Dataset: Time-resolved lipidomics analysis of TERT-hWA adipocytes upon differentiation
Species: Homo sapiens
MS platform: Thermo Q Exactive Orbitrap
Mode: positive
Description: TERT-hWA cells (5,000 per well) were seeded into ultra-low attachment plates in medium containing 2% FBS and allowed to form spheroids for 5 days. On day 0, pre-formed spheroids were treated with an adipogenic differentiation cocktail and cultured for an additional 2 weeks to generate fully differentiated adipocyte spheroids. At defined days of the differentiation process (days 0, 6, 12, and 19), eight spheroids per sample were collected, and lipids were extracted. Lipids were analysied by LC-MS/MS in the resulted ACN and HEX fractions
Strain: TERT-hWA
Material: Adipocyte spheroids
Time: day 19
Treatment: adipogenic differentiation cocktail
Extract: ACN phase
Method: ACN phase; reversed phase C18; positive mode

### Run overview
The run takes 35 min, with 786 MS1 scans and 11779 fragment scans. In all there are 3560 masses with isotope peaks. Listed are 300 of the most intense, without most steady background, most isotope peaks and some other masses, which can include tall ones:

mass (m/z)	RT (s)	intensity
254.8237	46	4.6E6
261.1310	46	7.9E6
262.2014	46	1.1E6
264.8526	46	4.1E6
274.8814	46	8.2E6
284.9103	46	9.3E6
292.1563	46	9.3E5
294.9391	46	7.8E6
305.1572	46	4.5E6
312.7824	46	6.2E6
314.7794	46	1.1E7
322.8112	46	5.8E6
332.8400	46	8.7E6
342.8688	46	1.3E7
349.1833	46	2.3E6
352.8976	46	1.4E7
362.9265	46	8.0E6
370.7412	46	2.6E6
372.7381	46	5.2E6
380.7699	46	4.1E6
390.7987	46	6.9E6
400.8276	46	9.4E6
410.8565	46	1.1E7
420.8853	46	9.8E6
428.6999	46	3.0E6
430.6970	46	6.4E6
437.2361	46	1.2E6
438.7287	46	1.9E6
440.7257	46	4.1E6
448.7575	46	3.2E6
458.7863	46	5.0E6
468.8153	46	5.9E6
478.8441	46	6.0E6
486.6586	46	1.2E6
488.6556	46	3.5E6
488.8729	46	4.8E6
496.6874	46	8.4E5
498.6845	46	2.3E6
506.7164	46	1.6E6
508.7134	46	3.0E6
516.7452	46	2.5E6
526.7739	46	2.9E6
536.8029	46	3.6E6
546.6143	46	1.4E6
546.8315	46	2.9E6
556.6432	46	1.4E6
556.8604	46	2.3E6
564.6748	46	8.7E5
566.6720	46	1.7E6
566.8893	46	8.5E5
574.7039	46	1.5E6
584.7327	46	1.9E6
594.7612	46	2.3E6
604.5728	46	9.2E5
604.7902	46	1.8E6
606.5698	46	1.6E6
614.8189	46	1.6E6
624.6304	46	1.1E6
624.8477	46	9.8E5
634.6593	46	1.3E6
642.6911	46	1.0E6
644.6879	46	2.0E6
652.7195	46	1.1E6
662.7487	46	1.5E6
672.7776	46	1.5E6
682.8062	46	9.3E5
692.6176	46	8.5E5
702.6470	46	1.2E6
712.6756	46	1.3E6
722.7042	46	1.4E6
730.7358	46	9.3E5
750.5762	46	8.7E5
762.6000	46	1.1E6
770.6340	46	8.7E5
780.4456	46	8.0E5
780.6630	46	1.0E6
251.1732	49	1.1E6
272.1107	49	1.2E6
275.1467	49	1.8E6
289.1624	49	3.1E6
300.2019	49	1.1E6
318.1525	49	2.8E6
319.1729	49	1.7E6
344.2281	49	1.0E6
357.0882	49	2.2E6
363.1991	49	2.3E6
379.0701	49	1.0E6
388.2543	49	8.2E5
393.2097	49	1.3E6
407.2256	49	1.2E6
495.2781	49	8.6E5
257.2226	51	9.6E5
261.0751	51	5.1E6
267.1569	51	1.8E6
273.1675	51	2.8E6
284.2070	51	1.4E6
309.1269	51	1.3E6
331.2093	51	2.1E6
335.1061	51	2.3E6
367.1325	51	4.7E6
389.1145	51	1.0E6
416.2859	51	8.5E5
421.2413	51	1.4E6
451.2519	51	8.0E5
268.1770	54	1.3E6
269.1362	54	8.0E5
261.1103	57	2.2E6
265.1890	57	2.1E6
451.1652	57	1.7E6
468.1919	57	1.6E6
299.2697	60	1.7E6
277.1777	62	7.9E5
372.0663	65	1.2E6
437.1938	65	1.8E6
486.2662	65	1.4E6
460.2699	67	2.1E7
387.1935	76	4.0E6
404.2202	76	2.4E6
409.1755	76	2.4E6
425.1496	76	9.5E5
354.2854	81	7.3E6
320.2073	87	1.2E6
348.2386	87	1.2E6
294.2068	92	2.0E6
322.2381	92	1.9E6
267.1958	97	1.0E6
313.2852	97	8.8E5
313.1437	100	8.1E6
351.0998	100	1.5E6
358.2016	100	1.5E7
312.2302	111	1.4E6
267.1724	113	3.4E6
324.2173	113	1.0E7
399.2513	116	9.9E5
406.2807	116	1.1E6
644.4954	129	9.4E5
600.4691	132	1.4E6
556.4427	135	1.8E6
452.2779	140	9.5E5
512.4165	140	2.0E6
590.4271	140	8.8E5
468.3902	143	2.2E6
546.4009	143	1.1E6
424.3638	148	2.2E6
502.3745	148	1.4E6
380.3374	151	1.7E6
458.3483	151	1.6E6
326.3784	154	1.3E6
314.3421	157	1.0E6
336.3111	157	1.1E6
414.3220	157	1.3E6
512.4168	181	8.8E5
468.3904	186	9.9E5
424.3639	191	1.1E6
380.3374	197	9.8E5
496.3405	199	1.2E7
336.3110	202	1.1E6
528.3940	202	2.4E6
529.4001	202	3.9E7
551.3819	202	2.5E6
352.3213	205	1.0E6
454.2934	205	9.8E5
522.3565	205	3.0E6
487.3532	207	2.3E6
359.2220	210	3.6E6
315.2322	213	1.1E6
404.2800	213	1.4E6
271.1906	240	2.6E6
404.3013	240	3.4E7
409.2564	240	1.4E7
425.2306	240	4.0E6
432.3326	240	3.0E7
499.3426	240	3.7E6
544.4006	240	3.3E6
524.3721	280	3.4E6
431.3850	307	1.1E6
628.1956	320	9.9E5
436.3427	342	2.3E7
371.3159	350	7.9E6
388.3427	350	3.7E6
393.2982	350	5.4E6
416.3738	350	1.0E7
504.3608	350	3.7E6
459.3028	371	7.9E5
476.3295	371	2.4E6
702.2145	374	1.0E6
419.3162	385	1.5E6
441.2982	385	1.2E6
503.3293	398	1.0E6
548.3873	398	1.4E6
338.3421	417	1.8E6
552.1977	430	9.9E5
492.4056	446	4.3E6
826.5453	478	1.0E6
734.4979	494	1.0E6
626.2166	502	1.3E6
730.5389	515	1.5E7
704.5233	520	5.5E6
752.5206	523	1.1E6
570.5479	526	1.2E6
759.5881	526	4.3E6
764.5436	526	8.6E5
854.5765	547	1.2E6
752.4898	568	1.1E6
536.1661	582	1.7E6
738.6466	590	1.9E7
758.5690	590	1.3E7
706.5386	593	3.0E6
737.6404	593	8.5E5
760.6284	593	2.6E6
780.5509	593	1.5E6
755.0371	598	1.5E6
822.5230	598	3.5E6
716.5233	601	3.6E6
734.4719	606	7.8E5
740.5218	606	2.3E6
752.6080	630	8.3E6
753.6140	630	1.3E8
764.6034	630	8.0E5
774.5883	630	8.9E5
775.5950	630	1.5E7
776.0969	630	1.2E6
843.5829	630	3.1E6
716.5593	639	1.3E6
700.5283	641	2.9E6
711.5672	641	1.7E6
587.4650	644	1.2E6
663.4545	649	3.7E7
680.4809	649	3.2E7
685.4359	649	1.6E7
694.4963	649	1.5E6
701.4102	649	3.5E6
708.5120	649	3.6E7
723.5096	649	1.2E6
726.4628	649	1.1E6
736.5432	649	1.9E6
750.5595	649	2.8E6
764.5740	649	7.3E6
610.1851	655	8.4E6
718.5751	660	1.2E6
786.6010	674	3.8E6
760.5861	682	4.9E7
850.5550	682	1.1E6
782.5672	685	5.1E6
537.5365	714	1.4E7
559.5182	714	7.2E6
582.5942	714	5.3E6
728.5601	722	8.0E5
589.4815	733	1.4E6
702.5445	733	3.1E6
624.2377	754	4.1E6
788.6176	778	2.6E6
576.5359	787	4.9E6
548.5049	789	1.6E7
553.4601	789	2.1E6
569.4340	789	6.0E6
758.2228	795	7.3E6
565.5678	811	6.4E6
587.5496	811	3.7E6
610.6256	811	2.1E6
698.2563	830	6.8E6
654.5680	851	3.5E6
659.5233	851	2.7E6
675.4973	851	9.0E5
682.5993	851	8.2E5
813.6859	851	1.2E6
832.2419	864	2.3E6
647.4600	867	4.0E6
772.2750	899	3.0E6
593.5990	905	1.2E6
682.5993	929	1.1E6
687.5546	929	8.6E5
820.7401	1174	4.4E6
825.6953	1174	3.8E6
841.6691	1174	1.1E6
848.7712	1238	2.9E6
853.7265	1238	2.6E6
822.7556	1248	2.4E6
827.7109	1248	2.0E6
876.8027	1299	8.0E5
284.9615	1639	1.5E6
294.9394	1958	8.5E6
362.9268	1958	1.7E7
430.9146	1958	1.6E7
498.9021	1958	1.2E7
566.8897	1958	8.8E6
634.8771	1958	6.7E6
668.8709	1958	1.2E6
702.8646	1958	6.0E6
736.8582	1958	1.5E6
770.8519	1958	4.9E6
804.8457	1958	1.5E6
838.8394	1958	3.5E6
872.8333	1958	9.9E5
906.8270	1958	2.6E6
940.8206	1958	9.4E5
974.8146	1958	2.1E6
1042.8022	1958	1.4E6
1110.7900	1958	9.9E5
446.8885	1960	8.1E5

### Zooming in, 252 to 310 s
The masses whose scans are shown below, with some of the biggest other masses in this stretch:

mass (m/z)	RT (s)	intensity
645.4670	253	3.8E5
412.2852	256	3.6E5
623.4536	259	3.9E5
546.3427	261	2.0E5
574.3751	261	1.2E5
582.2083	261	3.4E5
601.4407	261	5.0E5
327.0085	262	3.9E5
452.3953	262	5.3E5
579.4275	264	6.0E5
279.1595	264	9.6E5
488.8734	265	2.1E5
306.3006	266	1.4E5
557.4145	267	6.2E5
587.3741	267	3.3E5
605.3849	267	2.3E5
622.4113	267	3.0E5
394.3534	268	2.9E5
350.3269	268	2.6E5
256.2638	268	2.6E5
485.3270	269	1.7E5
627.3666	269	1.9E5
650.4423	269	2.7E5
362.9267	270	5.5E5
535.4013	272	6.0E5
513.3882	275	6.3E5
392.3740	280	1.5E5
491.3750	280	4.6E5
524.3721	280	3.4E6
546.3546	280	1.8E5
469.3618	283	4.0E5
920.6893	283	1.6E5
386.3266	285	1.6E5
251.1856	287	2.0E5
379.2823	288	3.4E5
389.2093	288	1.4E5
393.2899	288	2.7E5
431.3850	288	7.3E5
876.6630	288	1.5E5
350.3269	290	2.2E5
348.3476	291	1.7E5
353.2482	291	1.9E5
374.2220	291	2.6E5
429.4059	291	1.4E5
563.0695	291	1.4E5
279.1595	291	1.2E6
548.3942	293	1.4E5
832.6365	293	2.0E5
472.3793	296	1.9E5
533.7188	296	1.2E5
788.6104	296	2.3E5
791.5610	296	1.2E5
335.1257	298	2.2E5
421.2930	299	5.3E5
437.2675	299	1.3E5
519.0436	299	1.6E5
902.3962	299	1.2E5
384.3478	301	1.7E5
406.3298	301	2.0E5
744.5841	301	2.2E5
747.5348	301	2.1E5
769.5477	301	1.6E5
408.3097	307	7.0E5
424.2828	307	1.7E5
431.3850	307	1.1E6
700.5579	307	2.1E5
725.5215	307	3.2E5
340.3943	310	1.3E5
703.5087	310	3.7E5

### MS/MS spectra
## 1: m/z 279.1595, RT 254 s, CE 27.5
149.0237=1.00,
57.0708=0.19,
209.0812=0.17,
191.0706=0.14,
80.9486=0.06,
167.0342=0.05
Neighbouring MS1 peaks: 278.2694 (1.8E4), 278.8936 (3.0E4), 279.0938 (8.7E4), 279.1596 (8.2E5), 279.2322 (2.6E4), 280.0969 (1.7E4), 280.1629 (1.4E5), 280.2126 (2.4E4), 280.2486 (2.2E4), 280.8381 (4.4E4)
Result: Peaks explained: 149.0237 C8H5O3+, 57.0708 C4H9+. Ion C16H23O4+, likely [M+H]+ of C16H22O4; structure open. Confidence 0.96. Likely class: Benzene and substituted derivatives.
Possible structures for C16H22O4 [M+H]+ (probability): 2-O-pentan-2-yl 1-O-propyl benzene-1,2-dicarboxylate, CCCOC(=O)c1ccccc1C(=O)OC(C)CCC 0.06; Dibutyl phthalate, CCCCOC(=O)c1ccccc1C(=O)OCCCC 0.04; Diisobutyl phthalate, CC(C)COC(=O)c1ccccc1C(=O)OCC(C)C 0.03; not listed 0.87

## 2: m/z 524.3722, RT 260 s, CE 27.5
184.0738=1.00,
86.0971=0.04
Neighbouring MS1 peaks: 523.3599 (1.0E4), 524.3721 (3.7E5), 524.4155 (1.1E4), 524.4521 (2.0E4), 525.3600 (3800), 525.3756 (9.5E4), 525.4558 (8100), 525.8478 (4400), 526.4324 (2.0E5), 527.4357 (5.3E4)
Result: Ion formula C26H55NO7P+; adduct and structure open. Confidence 1.00. Likely class: Glycerophospholipids.

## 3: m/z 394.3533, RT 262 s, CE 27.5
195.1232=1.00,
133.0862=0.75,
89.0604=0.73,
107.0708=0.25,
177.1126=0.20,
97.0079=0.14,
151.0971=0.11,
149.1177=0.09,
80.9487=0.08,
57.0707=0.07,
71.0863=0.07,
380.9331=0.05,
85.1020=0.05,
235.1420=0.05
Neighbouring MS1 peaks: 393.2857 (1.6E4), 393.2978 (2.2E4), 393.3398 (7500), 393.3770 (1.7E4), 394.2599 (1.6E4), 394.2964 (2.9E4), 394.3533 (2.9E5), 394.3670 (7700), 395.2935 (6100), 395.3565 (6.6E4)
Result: Ion C21H48NO5+, likely [M+NH4]+ of C21H44O5; structure open. Confidence 0.96.
Possible structures for C21H44O5 [M+NH4]+ (probability): 2-[2-[2-(2-tridecoxyethoxy)ethoxy]ethoxy]ethanol, CCCCCCCCCCCCCOCCOCCOCCOCCO 0.13; 2-[2-[2-(2-tridecan-7-yloxyethoxy)ethoxy]ethoxy]ethanol, CCCCCCC(CCCCCC)OCCOCCOCCOCCO 0.06; CCCCCCCCCCCC(C)OCCOCCOCCOCCO (in silico) 0.04; not listed 0.77

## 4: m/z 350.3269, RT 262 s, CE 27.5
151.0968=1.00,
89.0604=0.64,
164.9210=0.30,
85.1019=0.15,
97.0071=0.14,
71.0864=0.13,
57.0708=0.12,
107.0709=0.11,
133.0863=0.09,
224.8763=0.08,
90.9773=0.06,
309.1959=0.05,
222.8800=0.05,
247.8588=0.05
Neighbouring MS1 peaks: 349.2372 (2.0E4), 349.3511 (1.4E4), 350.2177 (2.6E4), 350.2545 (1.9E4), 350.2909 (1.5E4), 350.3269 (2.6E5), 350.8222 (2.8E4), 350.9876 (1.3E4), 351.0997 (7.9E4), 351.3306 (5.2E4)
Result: Fragment formulas: 151.0968 C6H15O4+, 85.1019 C6H13+. Ion C19H44NO4+, likely [M+NH4]+ of C19H40O4; structure open. Confidence 0.92.
Possible structures for C19H40O4 [M+NH4]+ (probability): 2-[2-(2-tridecoxyethoxy)ethoxy]ethanol, CCCCCCCCCCCCCOCCOCCOCCO 0.49; 2-[2-(2-tridecan-2-yloxyethoxy)ethoxy]ethanol, CCCCCCCCCCCC(C)OCCOCCOCCO 0.05; not listed 0.46

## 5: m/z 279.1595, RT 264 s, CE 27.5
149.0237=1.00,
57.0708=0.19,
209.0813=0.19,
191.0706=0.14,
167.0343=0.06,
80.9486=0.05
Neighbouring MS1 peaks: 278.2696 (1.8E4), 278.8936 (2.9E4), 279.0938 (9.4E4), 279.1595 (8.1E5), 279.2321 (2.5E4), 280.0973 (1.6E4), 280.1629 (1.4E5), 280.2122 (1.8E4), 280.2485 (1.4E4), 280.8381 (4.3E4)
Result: Fragments: 149.0237 C8H5O3+, 57.0708 C4H9+. Ion C16H23O4+, likely [M+H]+ of C16H22O4; structure open. Confidence 0.96. Likely class: Benzene and substituted derivatives.
Possible structures for C16H22O4 [M+H]+ (probability): 2-O-pentan-2-yl 1-O-propyl benzene-1,2-dicarboxylate, CCCOC(=O)c1ccccc1C(=O)OC(C)CCC 0.06; Dibutyl phthalate, CCCCOC(=O)c1ccccc1C(=O)OCCCC 0.04; Diisobutyl phthalate, CC(C)COC(=O)c1ccccc1C(=O)OCC(C)C 0.03; not listed 0.87

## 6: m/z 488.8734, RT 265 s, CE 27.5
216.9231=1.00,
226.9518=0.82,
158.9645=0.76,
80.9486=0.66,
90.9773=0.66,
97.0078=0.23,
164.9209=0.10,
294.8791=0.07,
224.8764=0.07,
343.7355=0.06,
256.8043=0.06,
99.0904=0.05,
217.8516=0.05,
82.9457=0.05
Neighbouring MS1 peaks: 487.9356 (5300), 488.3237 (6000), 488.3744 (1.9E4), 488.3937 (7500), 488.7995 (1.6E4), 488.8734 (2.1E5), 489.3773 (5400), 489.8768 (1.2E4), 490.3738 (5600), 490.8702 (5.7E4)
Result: Reads as inorganic or metal-containing ion. Confidence 0.80.

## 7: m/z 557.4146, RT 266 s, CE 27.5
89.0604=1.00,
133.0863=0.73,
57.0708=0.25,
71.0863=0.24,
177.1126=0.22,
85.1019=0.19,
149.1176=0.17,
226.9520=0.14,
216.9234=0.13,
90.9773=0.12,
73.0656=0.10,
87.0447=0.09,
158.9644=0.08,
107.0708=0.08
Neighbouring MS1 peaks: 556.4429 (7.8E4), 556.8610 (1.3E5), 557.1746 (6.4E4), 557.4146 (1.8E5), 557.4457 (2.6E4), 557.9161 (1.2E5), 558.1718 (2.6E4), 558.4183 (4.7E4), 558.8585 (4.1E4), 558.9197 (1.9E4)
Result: Reads as multiply charged ion. Another ion of the same compound would help confirm this. Confidence 0.90.

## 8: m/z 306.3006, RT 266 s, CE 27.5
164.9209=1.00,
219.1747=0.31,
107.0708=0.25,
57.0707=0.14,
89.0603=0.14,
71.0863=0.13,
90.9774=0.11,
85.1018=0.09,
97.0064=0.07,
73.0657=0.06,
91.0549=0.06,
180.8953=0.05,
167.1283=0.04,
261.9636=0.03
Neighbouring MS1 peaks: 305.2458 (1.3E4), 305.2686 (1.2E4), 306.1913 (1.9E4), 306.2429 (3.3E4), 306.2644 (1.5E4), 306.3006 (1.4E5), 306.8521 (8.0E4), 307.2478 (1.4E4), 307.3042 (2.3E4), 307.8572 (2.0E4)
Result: Fragment formulas: 107.0708 C4H11O3+, 85.1018 C6H13+, 73.0657 C4H9O+, 71.0863 C5H11+, 57.0707 C4H9+. Ion C17H40NO3+, likely [M+NH4]+ of C17H36O3; structure open. Much of the strong signal is not assigned to this ion.

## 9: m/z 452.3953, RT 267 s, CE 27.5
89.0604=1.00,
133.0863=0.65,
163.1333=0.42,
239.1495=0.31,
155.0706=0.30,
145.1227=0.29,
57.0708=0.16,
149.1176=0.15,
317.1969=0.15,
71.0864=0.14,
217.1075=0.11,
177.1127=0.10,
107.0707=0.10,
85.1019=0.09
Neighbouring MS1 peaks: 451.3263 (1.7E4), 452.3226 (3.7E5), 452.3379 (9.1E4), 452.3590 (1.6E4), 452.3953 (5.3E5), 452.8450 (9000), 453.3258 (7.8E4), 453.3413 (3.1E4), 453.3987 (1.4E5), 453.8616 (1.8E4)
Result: Fragment formulas: 239.1495 C10H23O6+, 163.1333 C8H19O3+, 155.0706 C8H11O3+, 145.1227 C8H17O2+. Ion C24H54NO6+, likely [M+NH4]+ of C24H50O6; structure open. Confidence 0.79.
Possible structures for C24H50O6 [M+NH4]+ (probability): CCCCCCCCCCCCCCOCCOCCOCCOCCOCCO 0.20; CCCCCCCCCCOCCOCCOCCOCCOCCOCCCC 0.09; not listed 0.71

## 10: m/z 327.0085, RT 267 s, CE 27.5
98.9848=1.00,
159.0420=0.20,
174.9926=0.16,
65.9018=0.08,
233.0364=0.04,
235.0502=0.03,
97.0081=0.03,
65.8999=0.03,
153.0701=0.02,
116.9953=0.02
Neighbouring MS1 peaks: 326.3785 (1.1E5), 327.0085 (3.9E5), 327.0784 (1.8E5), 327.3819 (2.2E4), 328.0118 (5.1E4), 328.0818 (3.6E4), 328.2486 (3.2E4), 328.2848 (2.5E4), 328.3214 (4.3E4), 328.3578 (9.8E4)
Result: Best ion formula, uncertain: C9H19Cl3O4P+.

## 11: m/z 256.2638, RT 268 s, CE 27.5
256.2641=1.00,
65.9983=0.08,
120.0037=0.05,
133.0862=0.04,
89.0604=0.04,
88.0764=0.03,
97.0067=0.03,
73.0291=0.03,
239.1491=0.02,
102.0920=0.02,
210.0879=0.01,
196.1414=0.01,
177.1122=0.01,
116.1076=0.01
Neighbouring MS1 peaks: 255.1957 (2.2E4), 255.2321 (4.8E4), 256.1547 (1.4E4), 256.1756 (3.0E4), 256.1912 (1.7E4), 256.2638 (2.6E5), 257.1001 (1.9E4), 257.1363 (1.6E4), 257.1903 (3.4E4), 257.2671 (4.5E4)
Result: Best ion formula, uncertain: C16H34NO+. This spectrum alone may not be enough to confirm it.

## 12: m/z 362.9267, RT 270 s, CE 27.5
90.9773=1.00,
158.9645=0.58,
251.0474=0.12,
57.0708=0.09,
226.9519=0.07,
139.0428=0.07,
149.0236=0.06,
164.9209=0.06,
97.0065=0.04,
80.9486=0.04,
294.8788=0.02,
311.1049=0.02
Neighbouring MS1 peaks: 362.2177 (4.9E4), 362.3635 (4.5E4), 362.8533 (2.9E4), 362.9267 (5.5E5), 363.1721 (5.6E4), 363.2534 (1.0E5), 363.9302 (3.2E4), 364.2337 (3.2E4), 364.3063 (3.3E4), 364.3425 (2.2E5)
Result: Reads as salt cluster ion. Confidence 0.94.

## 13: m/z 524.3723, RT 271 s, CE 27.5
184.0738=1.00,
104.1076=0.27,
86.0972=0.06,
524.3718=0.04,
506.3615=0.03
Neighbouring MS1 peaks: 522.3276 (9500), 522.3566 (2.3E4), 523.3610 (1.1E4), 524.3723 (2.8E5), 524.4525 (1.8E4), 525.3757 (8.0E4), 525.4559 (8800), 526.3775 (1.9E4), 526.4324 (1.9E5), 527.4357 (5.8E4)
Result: Peaks explained: 184.0738 C5H15NO4P+, 104.1076 C5H14NO+, 86.0972 C5H12N+. Lipid: LPC 18:0 (C26H54NO7P, [M+H]+).

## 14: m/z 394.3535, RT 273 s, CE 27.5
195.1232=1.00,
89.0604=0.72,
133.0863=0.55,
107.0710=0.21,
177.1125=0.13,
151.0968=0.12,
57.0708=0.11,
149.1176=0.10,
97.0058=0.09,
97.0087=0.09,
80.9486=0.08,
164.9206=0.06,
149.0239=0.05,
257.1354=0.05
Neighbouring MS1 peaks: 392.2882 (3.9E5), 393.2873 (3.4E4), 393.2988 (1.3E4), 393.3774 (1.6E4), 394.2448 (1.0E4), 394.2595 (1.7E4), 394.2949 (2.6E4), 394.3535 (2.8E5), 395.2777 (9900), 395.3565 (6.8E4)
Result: Fragment formulas: 195.1232 C8H19O5+, 151.0968 C6H15O4+, 107.0710 C4H11O3+. Ion C21H48NO5+, likely [M+NH4]+ of C21H44O5; structure open. Confidence 0.95. Likely class: Organooxygen compounds.
Possible structures for C21H44O5 [M+NH4]+ (probability): 2-[2-[2-(2-tridecoxyethoxy)ethoxy]ethoxy]ethanol, CCCCCCCCCCCCCOCCOCCOCCOCCO 0.13; 2-[2-[2-(2-tridecan-7-yloxyethoxy)ethoxy]ethoxy]ethanol, CCCCCCC(CCCCCC)OCCOCCOCCOCCO 0.06; CCCCCCCCCCCC(C)OCCOCCOCCOCCO (in silico) 0.04; not listed 0.77

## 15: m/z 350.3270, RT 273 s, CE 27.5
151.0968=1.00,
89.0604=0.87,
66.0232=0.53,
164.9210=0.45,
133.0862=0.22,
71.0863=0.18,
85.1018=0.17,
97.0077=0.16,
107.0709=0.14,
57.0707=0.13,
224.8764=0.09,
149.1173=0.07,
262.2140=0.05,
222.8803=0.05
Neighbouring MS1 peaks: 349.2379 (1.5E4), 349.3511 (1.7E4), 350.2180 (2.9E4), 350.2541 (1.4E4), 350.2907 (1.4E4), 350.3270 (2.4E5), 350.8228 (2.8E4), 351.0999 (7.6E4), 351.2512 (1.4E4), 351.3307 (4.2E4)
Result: Assigned product ions: 151.0968 C6H15O4+, 149.1173 C7H17O3+, 107.0709 C4H11O3+, 85.1018 C6H13+, 71.0863 C5H11+, 57.0707 C4H9+. Ion C19H44NO4+, likely [M+NH4]+ of C19H40O4; structure open. Confidence 0.91. Likely class: Organooxygen compounds.
Possible structures for C19H40O4 [M+NH4]+ (probability): 2-[2-(2-tridecoxyethoxy)ethoxy]ethanol, CCCCCCCCCCCCCOCCOCCOCCO 0.49; 2-[2-(2-tridecan-2-yloxyethoxy)ethoxy]ethanol, CCCCCCCCCCCC(C)OCCOCCOCCO 0.05; not listed 0.46

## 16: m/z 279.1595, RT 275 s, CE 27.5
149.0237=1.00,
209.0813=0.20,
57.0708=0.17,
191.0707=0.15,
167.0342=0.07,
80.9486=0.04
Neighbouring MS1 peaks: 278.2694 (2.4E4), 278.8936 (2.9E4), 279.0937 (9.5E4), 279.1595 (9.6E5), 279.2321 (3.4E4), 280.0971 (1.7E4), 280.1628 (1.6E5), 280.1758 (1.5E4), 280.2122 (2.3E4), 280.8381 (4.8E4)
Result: Assigned ions: 209.0813 C11H13O4+, 149.0237 C8H5O3+. Ion C16H23O4+, likely [M+H]+ of C16H22O4; structure open. Confidence 0.96. Likely class: Benzene and substituted derivatives.
Possible structures for C16H22O4 [M+H]+ (probability): 2-O-pentan-2-yl 1-O-propyl benzene-1,2-dicarboxylate, CCCOC(=O)c1ccccc1C(=O)OC(C)CCC 0.06; Dibutyl phthalate, CCCCOC(=O)c1ccccc1C(=O)OCCCC 0.04; Diisobutyl phthalate, CC(C)COC(=O)c1ccccc1C(=O)OCC(C)C 0.03; not listed 0.87

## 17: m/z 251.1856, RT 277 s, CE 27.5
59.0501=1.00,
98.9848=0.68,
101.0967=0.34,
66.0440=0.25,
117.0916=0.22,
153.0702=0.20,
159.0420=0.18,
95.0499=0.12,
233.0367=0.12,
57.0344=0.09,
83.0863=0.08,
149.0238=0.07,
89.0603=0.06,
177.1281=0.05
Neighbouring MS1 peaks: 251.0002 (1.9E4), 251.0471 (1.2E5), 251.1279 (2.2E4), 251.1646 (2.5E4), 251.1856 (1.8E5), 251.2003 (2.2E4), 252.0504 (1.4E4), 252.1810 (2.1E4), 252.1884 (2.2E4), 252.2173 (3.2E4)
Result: Peaks explained: 117.0916 C6H13O2+, 101.0967 C6H13O+, 59.0501 C3H7O+. Ion C12H27O5+, likely [M+H]+ of C12H26O5; structure open. Confidence 0.96. Likely class: Organooxygen compounds.
Possible structures for C12H26O5 [M+H]+ (probability): Tetrapropylene glycol, CC(O)COC(C)COC(C)COC(C)CO 0.31; 1-[2-[2-(2-hydroxypropoxy)propoxy]propoxy]propan-2-ol, CC(O)COCC(C)OCC(C)OCC(C)O 0.06; 3-[3-[3-(3-hydroxypropoxy)propoxy]propoxy]propan-1-ol, OCCCOCCCOCCCOCCCO 0.05; CC(O)COC(C)COCC(C)OCC(C)O 0.03; not listed 0.55

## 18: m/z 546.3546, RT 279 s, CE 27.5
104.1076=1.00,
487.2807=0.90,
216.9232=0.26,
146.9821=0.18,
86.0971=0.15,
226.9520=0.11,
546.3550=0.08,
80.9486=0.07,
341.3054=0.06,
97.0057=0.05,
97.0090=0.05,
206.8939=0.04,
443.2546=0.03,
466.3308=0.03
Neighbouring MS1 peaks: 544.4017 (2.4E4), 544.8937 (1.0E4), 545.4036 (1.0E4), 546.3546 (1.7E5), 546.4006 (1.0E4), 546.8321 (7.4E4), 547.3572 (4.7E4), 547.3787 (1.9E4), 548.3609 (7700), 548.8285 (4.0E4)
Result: Appears at about the same time as scan 13, and together they fit one molecule, C26H54NO7P, as [M+H]+ there and [M+Na]+ here. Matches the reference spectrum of LPC 18:0: C26H54NO7P, ion [M+Na]+. The spectrum gives chain length, not branching or attachment site. Compound class: lysophosphatidylcholine.

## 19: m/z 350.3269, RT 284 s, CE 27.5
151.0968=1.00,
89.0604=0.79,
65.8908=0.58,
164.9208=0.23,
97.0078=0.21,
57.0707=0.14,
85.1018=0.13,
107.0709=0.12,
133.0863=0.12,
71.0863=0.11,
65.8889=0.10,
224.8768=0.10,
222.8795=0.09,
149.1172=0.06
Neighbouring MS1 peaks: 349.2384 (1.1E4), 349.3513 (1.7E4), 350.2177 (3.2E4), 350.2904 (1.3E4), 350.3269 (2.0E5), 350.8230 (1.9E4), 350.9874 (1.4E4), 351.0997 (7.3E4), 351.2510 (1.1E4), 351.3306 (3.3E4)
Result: Ion C19H44NO4+, likely [M+NH4]+ of C19H40O4; structure open. Confidence 0.90. Likely class: Organooxygen compounds.
Possible structures for C19H40O4 [M+NH4]+ (probability): 2-[2-(2-tridecoxyethoxy)ethoxy]ethanol, CCCCCCCCCCCCCOCCOCCOCCO 0.49; 2-[2-(2-tridecan-2-yloxyethoxy)ethoxy]ethanol, CCCCCCCCCCCC(C)OCCOCCOCCO 0.05; not listed 0.46

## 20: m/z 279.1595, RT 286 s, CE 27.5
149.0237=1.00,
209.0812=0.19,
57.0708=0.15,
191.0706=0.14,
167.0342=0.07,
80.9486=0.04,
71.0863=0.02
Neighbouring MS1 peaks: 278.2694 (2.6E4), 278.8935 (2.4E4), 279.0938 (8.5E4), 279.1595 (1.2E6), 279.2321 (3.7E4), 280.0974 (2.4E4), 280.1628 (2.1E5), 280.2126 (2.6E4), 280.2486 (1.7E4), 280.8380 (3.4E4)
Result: Peaks explained: 209.0812 C11H13O4+, 149.0237 C8H5O3+. Ion C16H23O4+, likely [M+H]+ of C16H22O4; structure open. Confidence 0.96.
Possible structures for C16H22O4 [M+H]+ (probability): 2-O-pentan-2-yl 1-O-propyl benzene-1,2-dicarboxylate, CCCOC(=O)c1ccccc1C(=O)OC(C)CCC 0.06; Dibutyl phthalate, CCCCOC(=O)c1ccccc1C(=O)OCCCC 0.04; Diisobutyl phthalate, CC(C)COC(=O)c1ccccc1C(=O)OCC(C)C 0.03; not listed 0.87

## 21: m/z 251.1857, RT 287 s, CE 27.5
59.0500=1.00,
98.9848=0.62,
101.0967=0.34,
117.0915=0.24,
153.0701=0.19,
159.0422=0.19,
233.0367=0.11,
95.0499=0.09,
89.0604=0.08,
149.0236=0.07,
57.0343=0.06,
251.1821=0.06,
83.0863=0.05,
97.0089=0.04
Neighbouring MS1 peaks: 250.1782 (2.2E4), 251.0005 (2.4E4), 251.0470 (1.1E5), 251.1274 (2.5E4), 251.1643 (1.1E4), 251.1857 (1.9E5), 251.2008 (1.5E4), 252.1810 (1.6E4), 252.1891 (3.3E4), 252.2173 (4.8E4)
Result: Assigned ions: 117.0915 C6H13O2+, 101.0967 C6H13O+, 59.0500 C3H7O+. Ion C12H27O5+, likely [M+H]+ of C12H26O5; structure open. Confidence 0.97. Likely class: Organooxygen compounds.
Possible structures for C12H26O5 [M+H]+ (probability): Tetrapropylene glycol, CC(O)COC(C)COC(C)COC(C)CO 0.31; 1-[2-[2-(2-hydroxypropoxy)propoxy]propoxy]propan-2-ol, CC(O)COCC(C)OCC(C)OCC(C)O 0.06; 3-[3-[3-(3-hydroxypropoxy)propoxy]propoxy]propan-1-ol, OCCCOCCCOCCCOCCCO 0.05; CC(O)COC(C)COCC(C)OCC(C)O 0.03; not listed 0.55

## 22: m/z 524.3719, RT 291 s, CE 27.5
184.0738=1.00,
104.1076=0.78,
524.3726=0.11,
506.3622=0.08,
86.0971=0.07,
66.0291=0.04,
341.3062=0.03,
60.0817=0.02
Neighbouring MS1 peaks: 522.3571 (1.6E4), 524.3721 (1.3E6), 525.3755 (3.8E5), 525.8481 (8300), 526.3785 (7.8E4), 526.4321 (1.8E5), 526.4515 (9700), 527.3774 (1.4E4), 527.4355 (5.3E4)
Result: Peaks explained: 506.3622 C26H53NO6P+, 184.0738 C5H15NO4P+, 104.1076 C5H14NO+, 86.0971 C5H12N+. [M+H]+ of LPC 18:0, C26H54NO7P (rule-based lipid annotation).

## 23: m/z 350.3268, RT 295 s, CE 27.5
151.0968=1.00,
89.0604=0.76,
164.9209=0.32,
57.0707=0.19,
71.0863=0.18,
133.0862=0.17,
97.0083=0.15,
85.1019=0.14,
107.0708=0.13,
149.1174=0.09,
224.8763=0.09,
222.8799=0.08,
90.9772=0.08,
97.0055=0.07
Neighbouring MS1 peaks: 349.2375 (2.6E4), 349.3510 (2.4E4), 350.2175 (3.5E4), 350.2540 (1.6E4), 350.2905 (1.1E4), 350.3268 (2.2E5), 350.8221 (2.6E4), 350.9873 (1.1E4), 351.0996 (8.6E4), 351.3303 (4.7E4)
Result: Ion C19H44NO4+, likely [M+NH4]+ of C19H40O4; structure open. Confidence 0.93. Likely class: Organooxygen compounds.
Possible structures for C19H40O4 [M+NH4]+ (probability): 2-[2-(2-tridecoxyethoxy)ethoxy]ethanol, CCCCCCCCCCCCCOCCOCCOCCO 0.49; 2-[2-(2-tridecan-2-yloxyethoxy)ethoxy]ethanol, CCCCCCCCCCCC(C)OCCOCCOCCO 0.05; not listed 0.46

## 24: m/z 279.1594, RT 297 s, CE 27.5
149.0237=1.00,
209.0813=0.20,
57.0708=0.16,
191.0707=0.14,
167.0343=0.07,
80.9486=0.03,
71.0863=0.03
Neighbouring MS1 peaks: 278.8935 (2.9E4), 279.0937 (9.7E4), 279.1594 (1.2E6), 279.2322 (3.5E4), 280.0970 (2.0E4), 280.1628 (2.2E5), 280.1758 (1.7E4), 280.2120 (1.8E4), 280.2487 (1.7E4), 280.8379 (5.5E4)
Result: Fragments: 209.0813 C11H13O4+, 191.0707 C11H11O3+, 167.0343 C8H7O4+, 149.0237 C8H5O3+, 57.0708 C4H9+. Ion C16H23O4+, likely [M+H]+ of C16H22O4; structure open. Confidence 0.96. Likely class: Benzene and substituted derivatives.
Possible structures for C16H22O4 [M+H]+ (probability): 2-O-pentan-2-yl 1-O-propyl benzene-1,2-dicarboxylate, CCCOC(=O)c1ccccc1C(=O)OC(C)CCC 0.06; Dibutyl phthalate, CCCCOC(=O)c1ccccc1C(=O)OCCCC 0.04; Diisobutyl phthalate, CC(C)COC(=O)c1ccccc1C(=O)OCC(C)C 0.03; not listed 0.87

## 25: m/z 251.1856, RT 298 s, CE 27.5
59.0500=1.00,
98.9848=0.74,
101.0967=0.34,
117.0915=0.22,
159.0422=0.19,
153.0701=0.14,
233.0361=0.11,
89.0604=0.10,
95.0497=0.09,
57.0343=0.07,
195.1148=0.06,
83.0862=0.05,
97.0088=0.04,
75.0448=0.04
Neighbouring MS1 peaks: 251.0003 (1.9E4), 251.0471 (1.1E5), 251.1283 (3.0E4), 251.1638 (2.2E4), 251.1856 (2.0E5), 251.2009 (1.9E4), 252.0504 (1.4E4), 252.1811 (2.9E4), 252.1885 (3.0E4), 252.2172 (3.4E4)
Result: Fragments: 101.0967 C6H13O+, 59.0500 C3H7O+. Ion C12H27O5+, likely [M+H]+ of C12H26O5; structure open. Confidence 0.98. Likely class: Organooxygen compounds.
Possible structures for C12H26O5 [M+H]+ (probability): Tetrapropylene glycol, CC(O)COC(C)COC(C)COC(C)CO 0.31; 1-[2-[2-(2-hydroxypropoxy)propoxy]propoxy]propan-2-ol, CC(O)COCC(C)OCC(C)OCC(C)O 0.06; 3-[3-[3-(3-hydroxypropoxy)propoxy]propoxy]propan-1-ol, OCCCOCCCOCCCOCCCO 0.05; CC(O)COC(C)COCC(C)OCC(C)O 0.03; not listed 0.55

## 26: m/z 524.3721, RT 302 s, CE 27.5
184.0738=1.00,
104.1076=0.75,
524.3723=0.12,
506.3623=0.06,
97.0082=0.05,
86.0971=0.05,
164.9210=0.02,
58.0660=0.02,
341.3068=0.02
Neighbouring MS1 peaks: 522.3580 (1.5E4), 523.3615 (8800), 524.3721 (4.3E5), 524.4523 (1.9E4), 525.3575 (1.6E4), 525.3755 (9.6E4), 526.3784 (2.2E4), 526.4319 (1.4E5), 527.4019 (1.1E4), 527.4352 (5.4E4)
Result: Peaks explained: 506.3623 C26H53NO6P+, 184.0738 C5H15NO4P+, 104.1076 C5H14NO+, 86.0971 C5H12N+. LPC 18:0, C26H54NO7P, [M+H]+; lysophosphatidylcholine by its class-specific fragments.

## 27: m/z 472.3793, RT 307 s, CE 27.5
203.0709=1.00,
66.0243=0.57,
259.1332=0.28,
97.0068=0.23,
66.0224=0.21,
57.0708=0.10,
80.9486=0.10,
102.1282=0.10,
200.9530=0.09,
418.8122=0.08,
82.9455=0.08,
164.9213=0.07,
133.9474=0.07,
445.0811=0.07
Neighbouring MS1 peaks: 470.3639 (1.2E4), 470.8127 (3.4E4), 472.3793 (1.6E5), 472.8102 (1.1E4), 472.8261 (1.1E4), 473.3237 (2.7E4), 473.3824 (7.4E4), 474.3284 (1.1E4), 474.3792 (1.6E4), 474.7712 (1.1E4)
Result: Ion formula C30H50NO3+; adduct and structure open. Confidence 0.91.

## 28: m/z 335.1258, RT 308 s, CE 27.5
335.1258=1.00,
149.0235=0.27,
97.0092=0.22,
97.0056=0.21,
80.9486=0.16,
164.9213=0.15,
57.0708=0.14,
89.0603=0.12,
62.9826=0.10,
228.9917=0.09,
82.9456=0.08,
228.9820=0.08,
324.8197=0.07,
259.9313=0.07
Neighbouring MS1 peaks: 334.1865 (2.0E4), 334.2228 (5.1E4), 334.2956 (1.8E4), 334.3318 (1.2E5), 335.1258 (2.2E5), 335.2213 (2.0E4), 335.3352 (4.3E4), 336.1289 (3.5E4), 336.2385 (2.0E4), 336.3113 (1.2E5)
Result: Ion formula C19H20NaO4+; adduct and structure open. Another ion of the same compound would help confirm this.

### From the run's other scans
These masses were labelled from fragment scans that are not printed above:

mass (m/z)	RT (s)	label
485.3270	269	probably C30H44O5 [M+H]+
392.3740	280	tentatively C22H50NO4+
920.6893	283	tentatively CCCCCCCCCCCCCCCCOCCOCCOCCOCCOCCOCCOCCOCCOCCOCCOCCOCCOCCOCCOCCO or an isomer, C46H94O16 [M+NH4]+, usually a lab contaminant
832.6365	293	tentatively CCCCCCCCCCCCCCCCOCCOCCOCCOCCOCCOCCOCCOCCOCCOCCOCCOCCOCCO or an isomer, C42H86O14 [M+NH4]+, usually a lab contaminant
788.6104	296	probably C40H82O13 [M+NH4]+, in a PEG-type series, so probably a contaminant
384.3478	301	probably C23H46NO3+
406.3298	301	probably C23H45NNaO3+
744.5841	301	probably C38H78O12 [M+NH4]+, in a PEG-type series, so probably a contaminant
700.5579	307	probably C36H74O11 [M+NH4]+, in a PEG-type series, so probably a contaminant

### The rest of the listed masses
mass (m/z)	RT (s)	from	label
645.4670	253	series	probably a PEG-type polymer or detergent, in a series with steps of C2H4O
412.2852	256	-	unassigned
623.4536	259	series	probably a PEG-type polymer or detergent, in a series with steps of C2H4O
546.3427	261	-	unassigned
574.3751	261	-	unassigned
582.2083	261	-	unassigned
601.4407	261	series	probably a PEG-type polymer or detergent, in a series with steps of C2H4O
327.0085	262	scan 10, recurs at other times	tentatively C9H19Cl3O4P+ (perhaps background, or a peak's tail)
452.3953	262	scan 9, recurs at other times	probably C24H50O6 [M+NH4]+ (perhaps background, or a peak's tail)
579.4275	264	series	probably a PEG-type polymer or detergent, in a series with steps of C2H4O
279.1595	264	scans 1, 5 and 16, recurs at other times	probably C16H22O4 [M+H]+ (perhaps background, or a peak's tail)
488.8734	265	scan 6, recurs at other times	probably an inorganic or metal-containing ion (perhaps background, or a peak's tail)
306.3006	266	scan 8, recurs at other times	probably C17H36O3 [M+NH4]+ (the spectrum may be mixed) (perhaps background, or a peak's tail)
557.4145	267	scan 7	probably a multiply charged ion, in a PEG-type series, so probably a contaminant
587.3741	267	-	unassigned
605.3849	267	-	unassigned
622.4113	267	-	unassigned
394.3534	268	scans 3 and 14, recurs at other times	probably C21H44O5 [M+NH4]+ (perhaps background, or a peak's tail)
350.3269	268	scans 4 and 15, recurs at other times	probably C19H40O4 [M+NH4]+ (perhaps background, or a peak's tail)
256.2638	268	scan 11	tentatively C16H34NO+
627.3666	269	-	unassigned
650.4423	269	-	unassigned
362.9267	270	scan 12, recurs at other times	probably a salt cluster ion (perhaps background, or a peak's tail)
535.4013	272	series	probably a PEG-type polymer or detergent, in a series with steps of C2H4O
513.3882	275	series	probably a PEG-type polymer or detergent, in a series with steps of C2H4O
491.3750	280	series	probably a PEG-type polymer or detergent, in a series with steps of C2H4O
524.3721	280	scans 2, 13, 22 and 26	LPC 18:0, C26H54NO7P [M+H]+
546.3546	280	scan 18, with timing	probably [M+Na]+ of the molecule that gives 524.3721 (LPC 18:0)
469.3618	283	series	probably a PEG-type polymer or detergent, in a series with steps of C2H4O
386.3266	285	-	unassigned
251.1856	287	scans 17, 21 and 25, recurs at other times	probably C12H26O5 [M+H]+ (perhaps background, or a peak's tail)
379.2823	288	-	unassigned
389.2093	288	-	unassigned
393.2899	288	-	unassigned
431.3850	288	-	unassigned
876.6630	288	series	probably a PEG-type polymer or detergent, in a series with steps of C2H4O
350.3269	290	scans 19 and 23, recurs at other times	probably C19H40O4 [M+NH4]+ (perhaps background, or a peak's tail)
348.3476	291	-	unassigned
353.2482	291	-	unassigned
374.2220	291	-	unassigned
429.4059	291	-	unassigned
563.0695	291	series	probably a PEG-type polymer or detergent, in a series with steps of C2H4O
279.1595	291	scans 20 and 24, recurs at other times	probably C16H22O4 [M+H]+ (perhaps background, or a peak's tail)
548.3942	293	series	probably a PEG-type polymer or detergent, in a series with steps of C2H4O
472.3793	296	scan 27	C30H50NO3+
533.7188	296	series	probably a PEG-type polymer or detergent, in a series with steps of C2H4O
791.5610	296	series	probably a PEG-type polymer or detergent, in a series with steps of C2H4O
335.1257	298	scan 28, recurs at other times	probably C19H20NaO4+ (perhaps background, or a peak's tail)
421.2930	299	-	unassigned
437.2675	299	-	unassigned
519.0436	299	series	probably a PEG-type polymer or detergent, in a series with steps of C2H4O
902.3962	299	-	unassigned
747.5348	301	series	probably a PEG-type polymer or detergent, in a series with steps of C2H4O
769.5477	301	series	probably a PEG-type polymer or detergent, in a series with steps of C2H4O
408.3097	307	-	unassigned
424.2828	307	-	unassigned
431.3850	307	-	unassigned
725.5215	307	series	probably a PEG-type polymer or detergent, in a series with steps of C2H4O
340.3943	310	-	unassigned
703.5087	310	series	probably a PEG-type polymer or detergent, in a series with steps of C2H4O

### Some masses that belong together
- At 280 s, 2 masses probably come from one molecule, LPC 18:0 (C26H54NO7P): 524.3721 [M+H]+ and 546.3546 [M+Na]+.